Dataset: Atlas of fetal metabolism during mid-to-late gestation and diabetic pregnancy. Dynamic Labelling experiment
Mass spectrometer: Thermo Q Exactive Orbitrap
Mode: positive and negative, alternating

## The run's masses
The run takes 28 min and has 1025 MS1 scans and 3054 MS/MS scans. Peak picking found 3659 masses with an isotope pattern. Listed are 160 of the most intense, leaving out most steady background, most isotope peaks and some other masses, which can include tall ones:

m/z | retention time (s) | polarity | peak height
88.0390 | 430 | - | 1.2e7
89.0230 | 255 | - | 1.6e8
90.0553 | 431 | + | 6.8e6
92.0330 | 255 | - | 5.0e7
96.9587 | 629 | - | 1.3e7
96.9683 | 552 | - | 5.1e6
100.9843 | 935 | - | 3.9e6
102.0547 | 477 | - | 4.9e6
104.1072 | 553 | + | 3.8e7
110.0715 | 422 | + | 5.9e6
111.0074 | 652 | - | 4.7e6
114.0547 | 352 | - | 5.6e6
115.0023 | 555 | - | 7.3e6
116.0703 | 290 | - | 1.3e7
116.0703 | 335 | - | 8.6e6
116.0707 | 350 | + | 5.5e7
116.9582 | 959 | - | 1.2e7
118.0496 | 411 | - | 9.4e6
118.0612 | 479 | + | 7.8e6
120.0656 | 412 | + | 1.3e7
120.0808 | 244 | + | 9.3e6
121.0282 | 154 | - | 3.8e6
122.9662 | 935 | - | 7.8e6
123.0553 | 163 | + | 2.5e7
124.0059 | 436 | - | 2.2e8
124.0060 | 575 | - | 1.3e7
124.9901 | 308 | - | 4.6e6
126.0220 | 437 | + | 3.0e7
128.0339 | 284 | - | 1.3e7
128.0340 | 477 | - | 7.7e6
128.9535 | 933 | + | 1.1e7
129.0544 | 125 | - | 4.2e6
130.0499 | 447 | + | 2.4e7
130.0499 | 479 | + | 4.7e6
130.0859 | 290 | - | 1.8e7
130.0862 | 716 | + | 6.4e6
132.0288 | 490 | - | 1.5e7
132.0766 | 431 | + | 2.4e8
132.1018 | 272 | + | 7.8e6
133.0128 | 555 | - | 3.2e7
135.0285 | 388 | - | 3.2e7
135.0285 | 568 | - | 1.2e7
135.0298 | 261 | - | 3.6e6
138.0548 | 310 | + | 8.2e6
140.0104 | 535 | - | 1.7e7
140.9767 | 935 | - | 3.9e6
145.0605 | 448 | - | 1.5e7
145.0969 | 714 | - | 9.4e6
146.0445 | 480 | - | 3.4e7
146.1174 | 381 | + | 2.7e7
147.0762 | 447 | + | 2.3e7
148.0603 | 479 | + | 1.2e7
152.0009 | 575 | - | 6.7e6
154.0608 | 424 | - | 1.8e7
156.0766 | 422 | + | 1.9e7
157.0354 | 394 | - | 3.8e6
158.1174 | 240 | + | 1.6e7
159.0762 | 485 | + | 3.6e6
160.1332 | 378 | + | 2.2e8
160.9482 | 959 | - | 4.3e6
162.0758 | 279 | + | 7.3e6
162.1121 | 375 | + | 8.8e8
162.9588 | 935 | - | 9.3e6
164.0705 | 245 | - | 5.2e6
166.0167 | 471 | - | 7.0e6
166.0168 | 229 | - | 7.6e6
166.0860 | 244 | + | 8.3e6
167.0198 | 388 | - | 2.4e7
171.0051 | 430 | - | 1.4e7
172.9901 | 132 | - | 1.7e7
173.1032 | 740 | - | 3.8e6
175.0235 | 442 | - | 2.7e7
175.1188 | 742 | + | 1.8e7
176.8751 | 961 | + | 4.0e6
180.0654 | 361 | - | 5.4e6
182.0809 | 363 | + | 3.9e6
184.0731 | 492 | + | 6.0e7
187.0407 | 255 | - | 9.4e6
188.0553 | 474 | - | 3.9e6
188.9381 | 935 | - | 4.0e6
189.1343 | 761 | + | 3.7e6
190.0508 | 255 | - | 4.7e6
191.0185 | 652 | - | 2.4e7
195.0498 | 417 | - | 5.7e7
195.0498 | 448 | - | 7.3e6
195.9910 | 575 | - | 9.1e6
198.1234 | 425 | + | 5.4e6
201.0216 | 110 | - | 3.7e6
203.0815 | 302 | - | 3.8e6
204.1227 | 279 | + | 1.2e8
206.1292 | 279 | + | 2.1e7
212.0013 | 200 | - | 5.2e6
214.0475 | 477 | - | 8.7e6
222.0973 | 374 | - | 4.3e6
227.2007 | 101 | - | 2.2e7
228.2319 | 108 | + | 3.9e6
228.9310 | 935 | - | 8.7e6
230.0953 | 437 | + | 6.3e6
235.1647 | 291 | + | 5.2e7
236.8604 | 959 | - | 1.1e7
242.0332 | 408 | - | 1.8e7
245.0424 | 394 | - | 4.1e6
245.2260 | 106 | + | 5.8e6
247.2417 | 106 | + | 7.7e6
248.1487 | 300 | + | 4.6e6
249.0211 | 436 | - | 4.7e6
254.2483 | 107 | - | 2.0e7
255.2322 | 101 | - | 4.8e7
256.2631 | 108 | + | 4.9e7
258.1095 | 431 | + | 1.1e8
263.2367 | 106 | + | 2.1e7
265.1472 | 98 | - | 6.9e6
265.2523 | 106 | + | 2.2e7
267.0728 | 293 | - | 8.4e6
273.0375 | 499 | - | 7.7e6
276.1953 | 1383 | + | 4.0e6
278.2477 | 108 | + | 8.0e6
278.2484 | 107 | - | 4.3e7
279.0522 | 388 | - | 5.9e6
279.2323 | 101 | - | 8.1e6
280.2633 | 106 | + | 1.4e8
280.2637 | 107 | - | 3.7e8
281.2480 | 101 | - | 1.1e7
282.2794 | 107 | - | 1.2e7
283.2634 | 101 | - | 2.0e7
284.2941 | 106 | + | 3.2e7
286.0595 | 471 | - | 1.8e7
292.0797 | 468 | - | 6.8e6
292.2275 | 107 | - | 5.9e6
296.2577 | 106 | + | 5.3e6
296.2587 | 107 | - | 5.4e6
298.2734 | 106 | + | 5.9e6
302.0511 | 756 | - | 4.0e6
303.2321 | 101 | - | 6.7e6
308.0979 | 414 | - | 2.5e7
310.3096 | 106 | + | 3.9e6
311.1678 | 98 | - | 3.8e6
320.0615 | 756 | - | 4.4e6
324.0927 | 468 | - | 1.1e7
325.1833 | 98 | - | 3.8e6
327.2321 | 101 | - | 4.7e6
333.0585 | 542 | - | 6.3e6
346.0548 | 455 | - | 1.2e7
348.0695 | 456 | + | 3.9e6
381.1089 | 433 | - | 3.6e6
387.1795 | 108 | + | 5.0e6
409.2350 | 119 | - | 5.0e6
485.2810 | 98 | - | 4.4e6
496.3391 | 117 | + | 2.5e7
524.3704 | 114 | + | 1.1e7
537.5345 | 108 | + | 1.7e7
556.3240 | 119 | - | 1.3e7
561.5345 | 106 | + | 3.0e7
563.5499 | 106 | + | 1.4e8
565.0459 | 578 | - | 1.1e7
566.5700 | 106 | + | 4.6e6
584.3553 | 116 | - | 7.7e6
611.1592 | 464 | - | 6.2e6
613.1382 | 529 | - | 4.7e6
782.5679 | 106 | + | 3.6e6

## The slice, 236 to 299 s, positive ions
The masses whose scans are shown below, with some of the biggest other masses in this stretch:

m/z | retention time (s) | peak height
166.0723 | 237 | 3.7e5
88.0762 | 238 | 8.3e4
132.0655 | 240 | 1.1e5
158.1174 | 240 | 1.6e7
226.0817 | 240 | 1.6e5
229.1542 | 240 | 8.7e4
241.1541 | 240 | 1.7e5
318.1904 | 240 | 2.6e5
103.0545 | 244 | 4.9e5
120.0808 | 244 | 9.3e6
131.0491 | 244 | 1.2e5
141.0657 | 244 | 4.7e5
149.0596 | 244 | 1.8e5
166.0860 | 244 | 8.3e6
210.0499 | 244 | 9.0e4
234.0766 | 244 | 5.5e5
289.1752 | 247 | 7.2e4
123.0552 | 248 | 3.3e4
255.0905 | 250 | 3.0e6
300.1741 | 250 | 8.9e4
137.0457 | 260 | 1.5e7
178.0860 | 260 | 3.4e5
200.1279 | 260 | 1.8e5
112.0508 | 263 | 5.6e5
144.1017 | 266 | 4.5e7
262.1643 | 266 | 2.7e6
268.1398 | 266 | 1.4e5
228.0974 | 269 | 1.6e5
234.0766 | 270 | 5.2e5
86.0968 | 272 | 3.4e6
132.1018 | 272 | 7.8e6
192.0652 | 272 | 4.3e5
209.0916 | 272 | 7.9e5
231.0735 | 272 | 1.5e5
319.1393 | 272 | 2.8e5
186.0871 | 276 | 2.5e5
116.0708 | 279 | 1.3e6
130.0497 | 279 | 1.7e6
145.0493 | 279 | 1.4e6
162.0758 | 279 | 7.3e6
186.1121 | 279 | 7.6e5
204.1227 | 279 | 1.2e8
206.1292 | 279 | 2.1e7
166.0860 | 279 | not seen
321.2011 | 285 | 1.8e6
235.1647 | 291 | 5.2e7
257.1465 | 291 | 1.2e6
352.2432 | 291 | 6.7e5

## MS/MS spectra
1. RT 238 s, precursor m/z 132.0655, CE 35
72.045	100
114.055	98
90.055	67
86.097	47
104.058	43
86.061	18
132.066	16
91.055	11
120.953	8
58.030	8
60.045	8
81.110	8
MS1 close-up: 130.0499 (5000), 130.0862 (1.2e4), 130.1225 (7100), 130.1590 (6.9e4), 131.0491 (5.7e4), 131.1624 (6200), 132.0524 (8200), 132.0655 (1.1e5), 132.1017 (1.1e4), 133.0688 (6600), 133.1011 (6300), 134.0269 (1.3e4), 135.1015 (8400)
Likely formula C5H9NO3 ([M+H]+, ion C5H10NO3+). Class: Carboxylic acids and derivatives.
Fragment ions: 60.045: C2H6NO+ (C3H4O2 lost) | 72.045: C3H6NO+ (C2H4O2 lost) | 86.061: C4H8NO+ (CH2O2 lost) | 90.055: C3H8NO2+ (C2H2O lost) | 114.055: C5H8NO2+ (H2O lost) | 132.066: precursor
Ranked candidates for C5H9NO3 [M+H]+: N-Acetyl-beta-alanine, CC(=O)NCCC(=O)O 0.43 | N-acetylalanine, CC(=O)NC(C)C(=O)O 0.14 | something else 0.43

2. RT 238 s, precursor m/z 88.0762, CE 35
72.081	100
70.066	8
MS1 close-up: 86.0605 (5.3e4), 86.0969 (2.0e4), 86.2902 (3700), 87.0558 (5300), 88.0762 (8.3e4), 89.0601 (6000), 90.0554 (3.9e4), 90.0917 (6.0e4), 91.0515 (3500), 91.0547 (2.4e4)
Composition C4H10NO+; not identified further.

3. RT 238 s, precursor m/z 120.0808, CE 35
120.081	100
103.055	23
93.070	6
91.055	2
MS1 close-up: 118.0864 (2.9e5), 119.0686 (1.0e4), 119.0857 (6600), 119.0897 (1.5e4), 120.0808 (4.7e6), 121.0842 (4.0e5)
Composition C8H10N+; not identified further.
Fragment ions: 91.055: C7H7+ (CH3N lost) | 93.070: C7H9+ (HCN lost) | 103.055: C8H7+ (NH3 lost) | 120.081: precursor

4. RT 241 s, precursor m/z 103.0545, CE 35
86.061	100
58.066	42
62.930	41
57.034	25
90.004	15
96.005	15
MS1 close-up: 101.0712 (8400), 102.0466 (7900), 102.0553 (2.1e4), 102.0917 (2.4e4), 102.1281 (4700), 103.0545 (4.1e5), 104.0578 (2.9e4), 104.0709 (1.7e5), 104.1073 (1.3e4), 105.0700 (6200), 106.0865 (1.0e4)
Appears at about the same time as scan 3, which has this ion among its fragments, so it may be a piece broken off in the ion source. Without that clue: Ion formula probably C8H7+. This ion alone may not settle the call. Some main peaks are unassigned, so the spectrum may be mixed.

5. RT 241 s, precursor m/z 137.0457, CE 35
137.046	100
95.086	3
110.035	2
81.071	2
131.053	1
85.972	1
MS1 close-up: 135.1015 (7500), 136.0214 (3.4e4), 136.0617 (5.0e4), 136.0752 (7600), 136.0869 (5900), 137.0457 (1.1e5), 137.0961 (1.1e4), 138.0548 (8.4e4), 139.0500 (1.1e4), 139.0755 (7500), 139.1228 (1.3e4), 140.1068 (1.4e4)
Ion formula probably C5H5N4O+.

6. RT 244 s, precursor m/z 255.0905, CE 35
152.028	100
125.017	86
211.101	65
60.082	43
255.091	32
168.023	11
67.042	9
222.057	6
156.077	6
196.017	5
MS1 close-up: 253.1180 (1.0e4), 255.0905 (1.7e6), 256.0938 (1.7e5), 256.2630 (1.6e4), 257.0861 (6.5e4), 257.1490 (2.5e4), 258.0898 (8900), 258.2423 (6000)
Losses from the precursor: CO2 to 211.101. Candidate ion formulas, none certain: C10H15N4O2S+ 0.87. Assuming C10H15N4O2S+: assigned ions: 211.101 C9H15N4S+, 196.017 C7H6N3O2S+, 168.023 C6H6N3OS+, 156.077 C6H10N3O2+, 152.028 C6H6N3S+, 125.017 C5H5N2S+, 60.082 C3H10N+.

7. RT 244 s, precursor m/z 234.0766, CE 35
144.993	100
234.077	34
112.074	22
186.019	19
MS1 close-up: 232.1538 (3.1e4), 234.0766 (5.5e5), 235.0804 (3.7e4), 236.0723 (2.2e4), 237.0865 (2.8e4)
[M+Na]+ of C7H17NO4S; best candidate, uncertain: C[N+](C)(CCO)CCCS(=O)(=O)[O-]. Class: Organic sulfonic acids and derivatives.
Fragment ions: 112.074: C4H11NNaO+ | 144.993: C3H6NaO3S+ (C4H11NO lost) | 234.077: precursor
Ranked candidates for C7H17NO4S [M+Na]+: C[N+](C)(CCO)CCCS(=O)(=O)[O-] 0.53 | something else 0.47

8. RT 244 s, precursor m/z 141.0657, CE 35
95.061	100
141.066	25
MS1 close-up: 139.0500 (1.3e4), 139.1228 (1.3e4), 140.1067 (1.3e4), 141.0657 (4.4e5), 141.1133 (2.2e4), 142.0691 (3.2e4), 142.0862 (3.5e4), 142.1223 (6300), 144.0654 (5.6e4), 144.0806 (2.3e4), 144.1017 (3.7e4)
Likely formula C6H8N2O2 ([M+H]+, ion C6H9N2O2+).
Fragment ions: 95.061: C5H7N2+ (CH2O2 lost) | 141.066: precursor
Ranked candidates for C6H8N2O2 [M+H]+: Methylimidazoleacetic acid, Cn1cnc(CC(=O)O)c1 0.26 | something else 0.74

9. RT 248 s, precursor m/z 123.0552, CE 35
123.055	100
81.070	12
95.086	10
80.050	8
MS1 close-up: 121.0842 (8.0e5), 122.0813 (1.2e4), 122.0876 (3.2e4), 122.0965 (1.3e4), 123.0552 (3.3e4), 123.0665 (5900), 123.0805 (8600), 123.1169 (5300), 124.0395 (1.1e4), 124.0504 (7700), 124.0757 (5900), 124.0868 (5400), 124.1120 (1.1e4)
Composition C6H7N2O+; not identified further.

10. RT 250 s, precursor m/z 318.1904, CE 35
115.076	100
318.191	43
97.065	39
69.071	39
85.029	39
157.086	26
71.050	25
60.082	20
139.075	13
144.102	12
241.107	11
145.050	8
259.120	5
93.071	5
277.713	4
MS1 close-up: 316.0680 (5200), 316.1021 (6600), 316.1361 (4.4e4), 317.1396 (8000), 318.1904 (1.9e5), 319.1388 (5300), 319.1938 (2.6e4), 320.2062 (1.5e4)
Likely the lipid CAR 8:1;O2 (C15H27NO6, [M+H]+).
Fragment ions: 60.082: C3H10N+ | 69.071: C5H9+ | 71.050: C4H7O+ | 85.029: C4H5O2+ | 93.071: C7H9+ | 97.065: C6H9O+ | 115.076: C6H11O2+ | 139.075: C8H11O2+ | 144.102: C7H14NO2+ | 145.050: C6H9O4+ | 157.086: C8H13O3+ | 241.107: C12H17O5+ | 318.191: precursor

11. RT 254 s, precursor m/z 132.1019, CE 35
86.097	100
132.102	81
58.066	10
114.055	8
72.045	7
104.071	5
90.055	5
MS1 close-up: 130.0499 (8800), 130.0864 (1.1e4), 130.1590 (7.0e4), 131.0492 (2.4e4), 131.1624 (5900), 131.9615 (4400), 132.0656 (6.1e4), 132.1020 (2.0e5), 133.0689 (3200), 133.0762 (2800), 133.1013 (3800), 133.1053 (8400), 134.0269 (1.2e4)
Composition C6H14NO2+; not identified further. Class: Carboxylic acids and derivatives.
Fragment ions: 58.066: C3H8N+ (C3H6O2 lost) | 72.045: C3H6NO+ (C3H8O lost) | 86.097: C5H12N+ (CH2O2 lost) | 90.055: C3H8NO2+ (C3H6 lost) | 104.071: C4H10NO2+ (C2H4 lost) | 132.102: precursor

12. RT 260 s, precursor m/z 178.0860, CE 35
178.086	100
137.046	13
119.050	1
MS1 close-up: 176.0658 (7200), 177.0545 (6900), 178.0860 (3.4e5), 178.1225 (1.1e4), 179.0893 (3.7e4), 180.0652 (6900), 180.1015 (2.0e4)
Ion formula probably C10H12NO2+.

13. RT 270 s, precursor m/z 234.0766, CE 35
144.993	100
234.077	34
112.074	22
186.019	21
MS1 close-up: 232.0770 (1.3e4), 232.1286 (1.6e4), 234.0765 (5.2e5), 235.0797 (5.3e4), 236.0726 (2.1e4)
[M+Na]+ of C7H17NO4S; best candidate, uncertain: C[N+](C)(CCO)CCCS(=O)(=O)[O-]. Class: Organic sulfonic acids and derivatives.
Fragment ions: 112.074: C4H11NNaO+ | 144.993: C3H6NaO3S+ (C4H11NO lost) | 234.077: precursor
Ranked candidates for C7H17NO4S [M+Na]+: C[N+](C)(CCO)CCCS(=O)(=O)[O-] 0.53 | something else 0.47

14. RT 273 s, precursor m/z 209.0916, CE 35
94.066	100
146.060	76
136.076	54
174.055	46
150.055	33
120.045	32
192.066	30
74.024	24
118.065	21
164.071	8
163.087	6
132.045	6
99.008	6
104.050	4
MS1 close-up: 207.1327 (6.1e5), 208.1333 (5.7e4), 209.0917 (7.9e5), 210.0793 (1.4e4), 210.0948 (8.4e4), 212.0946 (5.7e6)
[M+H]+ of Kynurenine (C10H12N2O3); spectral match. Nc1ccccc1C(=O)CC(N)C(=O)O Regioisomers cannot be ruled out by MS2. (Organic oxygen compounds > Organooxygen compounds).
Fragment ions: 74.024: C2H4NO2+ | 94.066: C6H8N+ (piece *c1ccccc1N) | 99.008: C4H3O3+ | 104.050: C7H6N+ | 118.065: C8H8N+ (C2H5NO3 lost) | 120.045: C7H6NO+ (piece *C(=O)c1ccccc1N) | 132.045: C8H6NO+ (C2H7NO2 lost) | 136.076: C8H10NO+ (piece *CC(=O)c1ccccc1N) | 146.060: C9H8NO+ (CH5NO2 lost) | 150.055: C8H8NO2+ (C2H5NO lost) | 163.087: C9H11N2O+ (CH2O2 lost) | 164.071: C9H10NO2+ (CH3NO lost) | 174.055: C10H8NO2+ (H2O + NH3 lost) | 192.066: C10H10NO3+ (NH3 lost)

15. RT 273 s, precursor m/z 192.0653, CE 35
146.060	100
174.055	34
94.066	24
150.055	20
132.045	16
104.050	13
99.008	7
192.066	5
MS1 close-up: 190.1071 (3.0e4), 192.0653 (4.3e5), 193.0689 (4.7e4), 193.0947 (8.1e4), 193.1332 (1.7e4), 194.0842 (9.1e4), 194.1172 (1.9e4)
Comes out with scan 14, and the two masses fit one molecule, C10H12N2O3, as [M+H]+ there and [M+H-NH3]+ here. That would make the ion C10H10NO3+.
Fragment ions: 94.066: C6H8N+ (C4H2O3 lost) | 99.008: C4H3O3+ (C6H7N lost) | 104.050: C7H6N+ (C3H4O3 lost) | 132.045: C8H6NO+ (C2H4O2 lost) | 146.060: C9H8NO+ (CH2O2 lost) | 150.055: C8H8NO2+ (C2H2O lost) | 174.055: C10H8NO2+ (H2O lost) | 192.066: precursor

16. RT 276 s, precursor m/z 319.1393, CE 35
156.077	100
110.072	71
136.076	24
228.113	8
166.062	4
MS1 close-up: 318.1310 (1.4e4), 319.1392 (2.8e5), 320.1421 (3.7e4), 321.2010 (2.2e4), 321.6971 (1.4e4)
[M+H]+ of C15H18N4O4; a weak lead is YH dipeptide, NC(Cc1ccc(O)cc1)C(=O)NC(Cc1cnc[nH]1)C(=O)O or something close to it. Class: Carboxylic acids and derivatives.
Fragment ions: 110.072: C5H8N3+ | 136.076: C8H10NO+ | 156.077: C6H10N3O2+ | 166.062: C7H8N3O2+ | 228.113: C13H14N3O+ (C2H5NO3 lost)
Ranked candidates for C15H18N4O4 [M+H]+: YH dipeptide, NC(Cc1ccc(O)cc1)C(=O)NC(Cc1cnc[nH]1)C(=O)O 0.45 | something else 0.55

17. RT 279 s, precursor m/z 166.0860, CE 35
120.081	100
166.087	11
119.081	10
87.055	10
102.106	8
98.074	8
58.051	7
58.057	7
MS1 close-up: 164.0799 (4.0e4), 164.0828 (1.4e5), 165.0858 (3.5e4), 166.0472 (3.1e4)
Likely formula C9H11NO2 ([M+H]+, ion C9H12NO2+).
Fragment ions: 120.081: C8H10N+ (CH2O2 lost) | 166.087: precursor
Ranked candidates for C9H11NO2 [M+H]+: Phenylalanine, NC(Cc1ccccc1)C(=O)O 0.17 | something else 0.83

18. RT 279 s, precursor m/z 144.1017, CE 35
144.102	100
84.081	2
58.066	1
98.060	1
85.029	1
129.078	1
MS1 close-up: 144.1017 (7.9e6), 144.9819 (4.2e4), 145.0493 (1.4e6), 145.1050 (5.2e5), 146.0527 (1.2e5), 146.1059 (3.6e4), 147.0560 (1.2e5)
Composition C7H14NO2+; not identified further.
Fragment ions: 58.066: C3H8N+ (C4H6O2 lost) | 84.081: C5H10N+ (C2H4O2 lost) | 85.029: C4H5O2+ (C3H9N lost) | 98.060: C5H8NO+ (C2H6O lost) | 144.102: precursor

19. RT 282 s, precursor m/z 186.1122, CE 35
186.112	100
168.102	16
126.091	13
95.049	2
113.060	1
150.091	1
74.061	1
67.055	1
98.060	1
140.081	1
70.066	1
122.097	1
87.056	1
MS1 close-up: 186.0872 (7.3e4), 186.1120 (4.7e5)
Likely formula C9H15NO3 ([M+H]+, ion C9H16NO3+).
Fragment ions: 67.055: C5H7+ | 70.066: C4H8N+ | 74.061: C3H8NO+ | 95.049: C6H7O+ (C3H9NO2 lost) | 98.060: C5H8NO+ (C4H8O2 lost) | 113.060: C6H9O2+ (C3H7NO lost) | 122.097: C8H12N+ (CH2O2 + H2O lost) | 126.091: C7H12NO+ (C2H4O2 lost) | 150.091: C9H12NO+ (2 H2O lost) | 168.102: C9H14NO2+ (H2O lost) | 186.112: precursor
Ranked candidates for C9H15NO3 [M+H]+: Ecgonine, CN1C2CCC1C(C(=O)O)C(O)C2 0.38 | 2-[(1R,5S)-3-oxa-9-azabicyclo[3.3.1]nonan-7-yl]acetic acid, O=C(O)CC1CC2COCC(C1)N2 0.06 | something else 0.56

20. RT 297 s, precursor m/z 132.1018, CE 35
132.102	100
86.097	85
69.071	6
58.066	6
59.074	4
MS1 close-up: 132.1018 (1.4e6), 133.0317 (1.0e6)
Likely formula C6H13NO2 ([M+H]+, ion C6H14NO2+). Class: Carboxylic acids and derivatives.
Fragment ions: 58.066: C3H8N+ (C3H6O2 lost) | 69.071: C5H9+ (CH5NO2 lost) | 86.097: C5H12N+ (CH2O2 lost) | 132.102: precursor
Ranked candidates for C6H13NO2 [M+H]+: Isoleucine, CCC(C)C(N)C(=O)O 0.36 | something else 0.64

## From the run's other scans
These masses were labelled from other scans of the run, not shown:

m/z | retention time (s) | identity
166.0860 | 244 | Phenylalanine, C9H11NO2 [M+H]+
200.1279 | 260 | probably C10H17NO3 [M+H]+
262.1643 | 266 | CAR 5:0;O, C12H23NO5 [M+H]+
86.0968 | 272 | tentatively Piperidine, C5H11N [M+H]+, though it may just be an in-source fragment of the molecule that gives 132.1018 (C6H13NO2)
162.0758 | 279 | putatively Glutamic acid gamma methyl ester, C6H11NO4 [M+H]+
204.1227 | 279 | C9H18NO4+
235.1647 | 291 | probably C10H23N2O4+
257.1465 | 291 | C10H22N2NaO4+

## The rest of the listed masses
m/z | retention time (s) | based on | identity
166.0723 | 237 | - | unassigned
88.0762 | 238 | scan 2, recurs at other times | probably C4H10NO+ (perhaps background, or a peak's tail)
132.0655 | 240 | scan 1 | probably C5H9NO3 [M+H]+
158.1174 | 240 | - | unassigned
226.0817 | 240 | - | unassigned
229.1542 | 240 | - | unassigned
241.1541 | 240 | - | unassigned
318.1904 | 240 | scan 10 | likely CAR 8:1;O2, C15H27NO6 [M+H]+
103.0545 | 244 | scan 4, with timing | C8H7+, probably an in-source fragment of the molecule that gives 120.0808 (C8H10N+)
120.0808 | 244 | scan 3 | C8H10N+
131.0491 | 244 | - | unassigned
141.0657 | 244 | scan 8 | probably C6H8N2O2 [M+H]+
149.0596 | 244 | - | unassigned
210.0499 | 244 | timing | probably [M+2Na-H]+ of the molecule that gives 166.0860 (Phenylalanine)
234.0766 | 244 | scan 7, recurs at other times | tentatively C[N+](C)(CCO)CCCS(=O)(=O)[O-], C7H17NO4S [M+Na]+, usually a lab contaminant (perhaps background, or a peak's tail)
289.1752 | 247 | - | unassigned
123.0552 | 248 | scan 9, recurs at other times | probably C6H7N2O+ (perhaps background, or a peak's tail)
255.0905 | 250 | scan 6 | unassigned
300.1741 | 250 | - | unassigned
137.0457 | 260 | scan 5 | tentatively C5H5N4O+
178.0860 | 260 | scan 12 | tentatively C10H12NO2+
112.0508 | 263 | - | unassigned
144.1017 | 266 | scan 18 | C7H14NO2+
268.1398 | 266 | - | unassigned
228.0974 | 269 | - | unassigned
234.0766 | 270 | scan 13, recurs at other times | tentatively C[N+](C)(CCO)CCCS(=O)(=O)[O-], C7H17NO4S [M+Na]+, usually a lab contaminant (perhaps background, or a peak's tail)
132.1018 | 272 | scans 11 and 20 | probably C6H13NO2 [M+H]+
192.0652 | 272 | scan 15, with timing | probably [M+H-NH3]+ of the molecule that gives 209.0916 (putatively Kynurenine)
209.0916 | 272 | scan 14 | putatively Kynurenine, C10H12N2O3 [M+H]+
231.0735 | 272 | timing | probably [M+Na]+ of the molecule that gives 209.0916 (putatively Kynurenine)
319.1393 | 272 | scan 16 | tentatively YH dipeptide or an isomer, C15H18N4O4 [M+H]+
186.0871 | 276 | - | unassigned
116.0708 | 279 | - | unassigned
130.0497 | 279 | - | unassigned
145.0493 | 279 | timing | probably [M+H-NH3]+ of the molecule that gives 162.0758 (putatively Glutamic acid gamma methyl ester)
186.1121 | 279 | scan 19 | probably C9H15NO3 [M+H]+
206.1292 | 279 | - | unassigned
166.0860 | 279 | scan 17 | probably C9H11NO2 [M+H]+ (not in the survey scan, so doubtful)
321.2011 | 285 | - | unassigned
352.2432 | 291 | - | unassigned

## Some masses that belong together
- At 244 s, 2 masses probably come from one molecule, Phenylalanine (C9H11NO2): 166.0860 [M+H]+ and 210.0499 [M+2Na-H]+.
- At 272 s, 3 masses probably come from one molecule, putatively Kynurenine (C10H12N2O3): 209.0916 [M+H]+, 231.0735 [M+Na]+ and 192.0652 [M+H-NH3]+.
- At 279 s, 2 masses probably come from one molecule, putatively Glutamic acid gamma methyl ester (C6H11NO4): 162.0758 [M+H]+ and 145.0493 [M+H-NH3]+.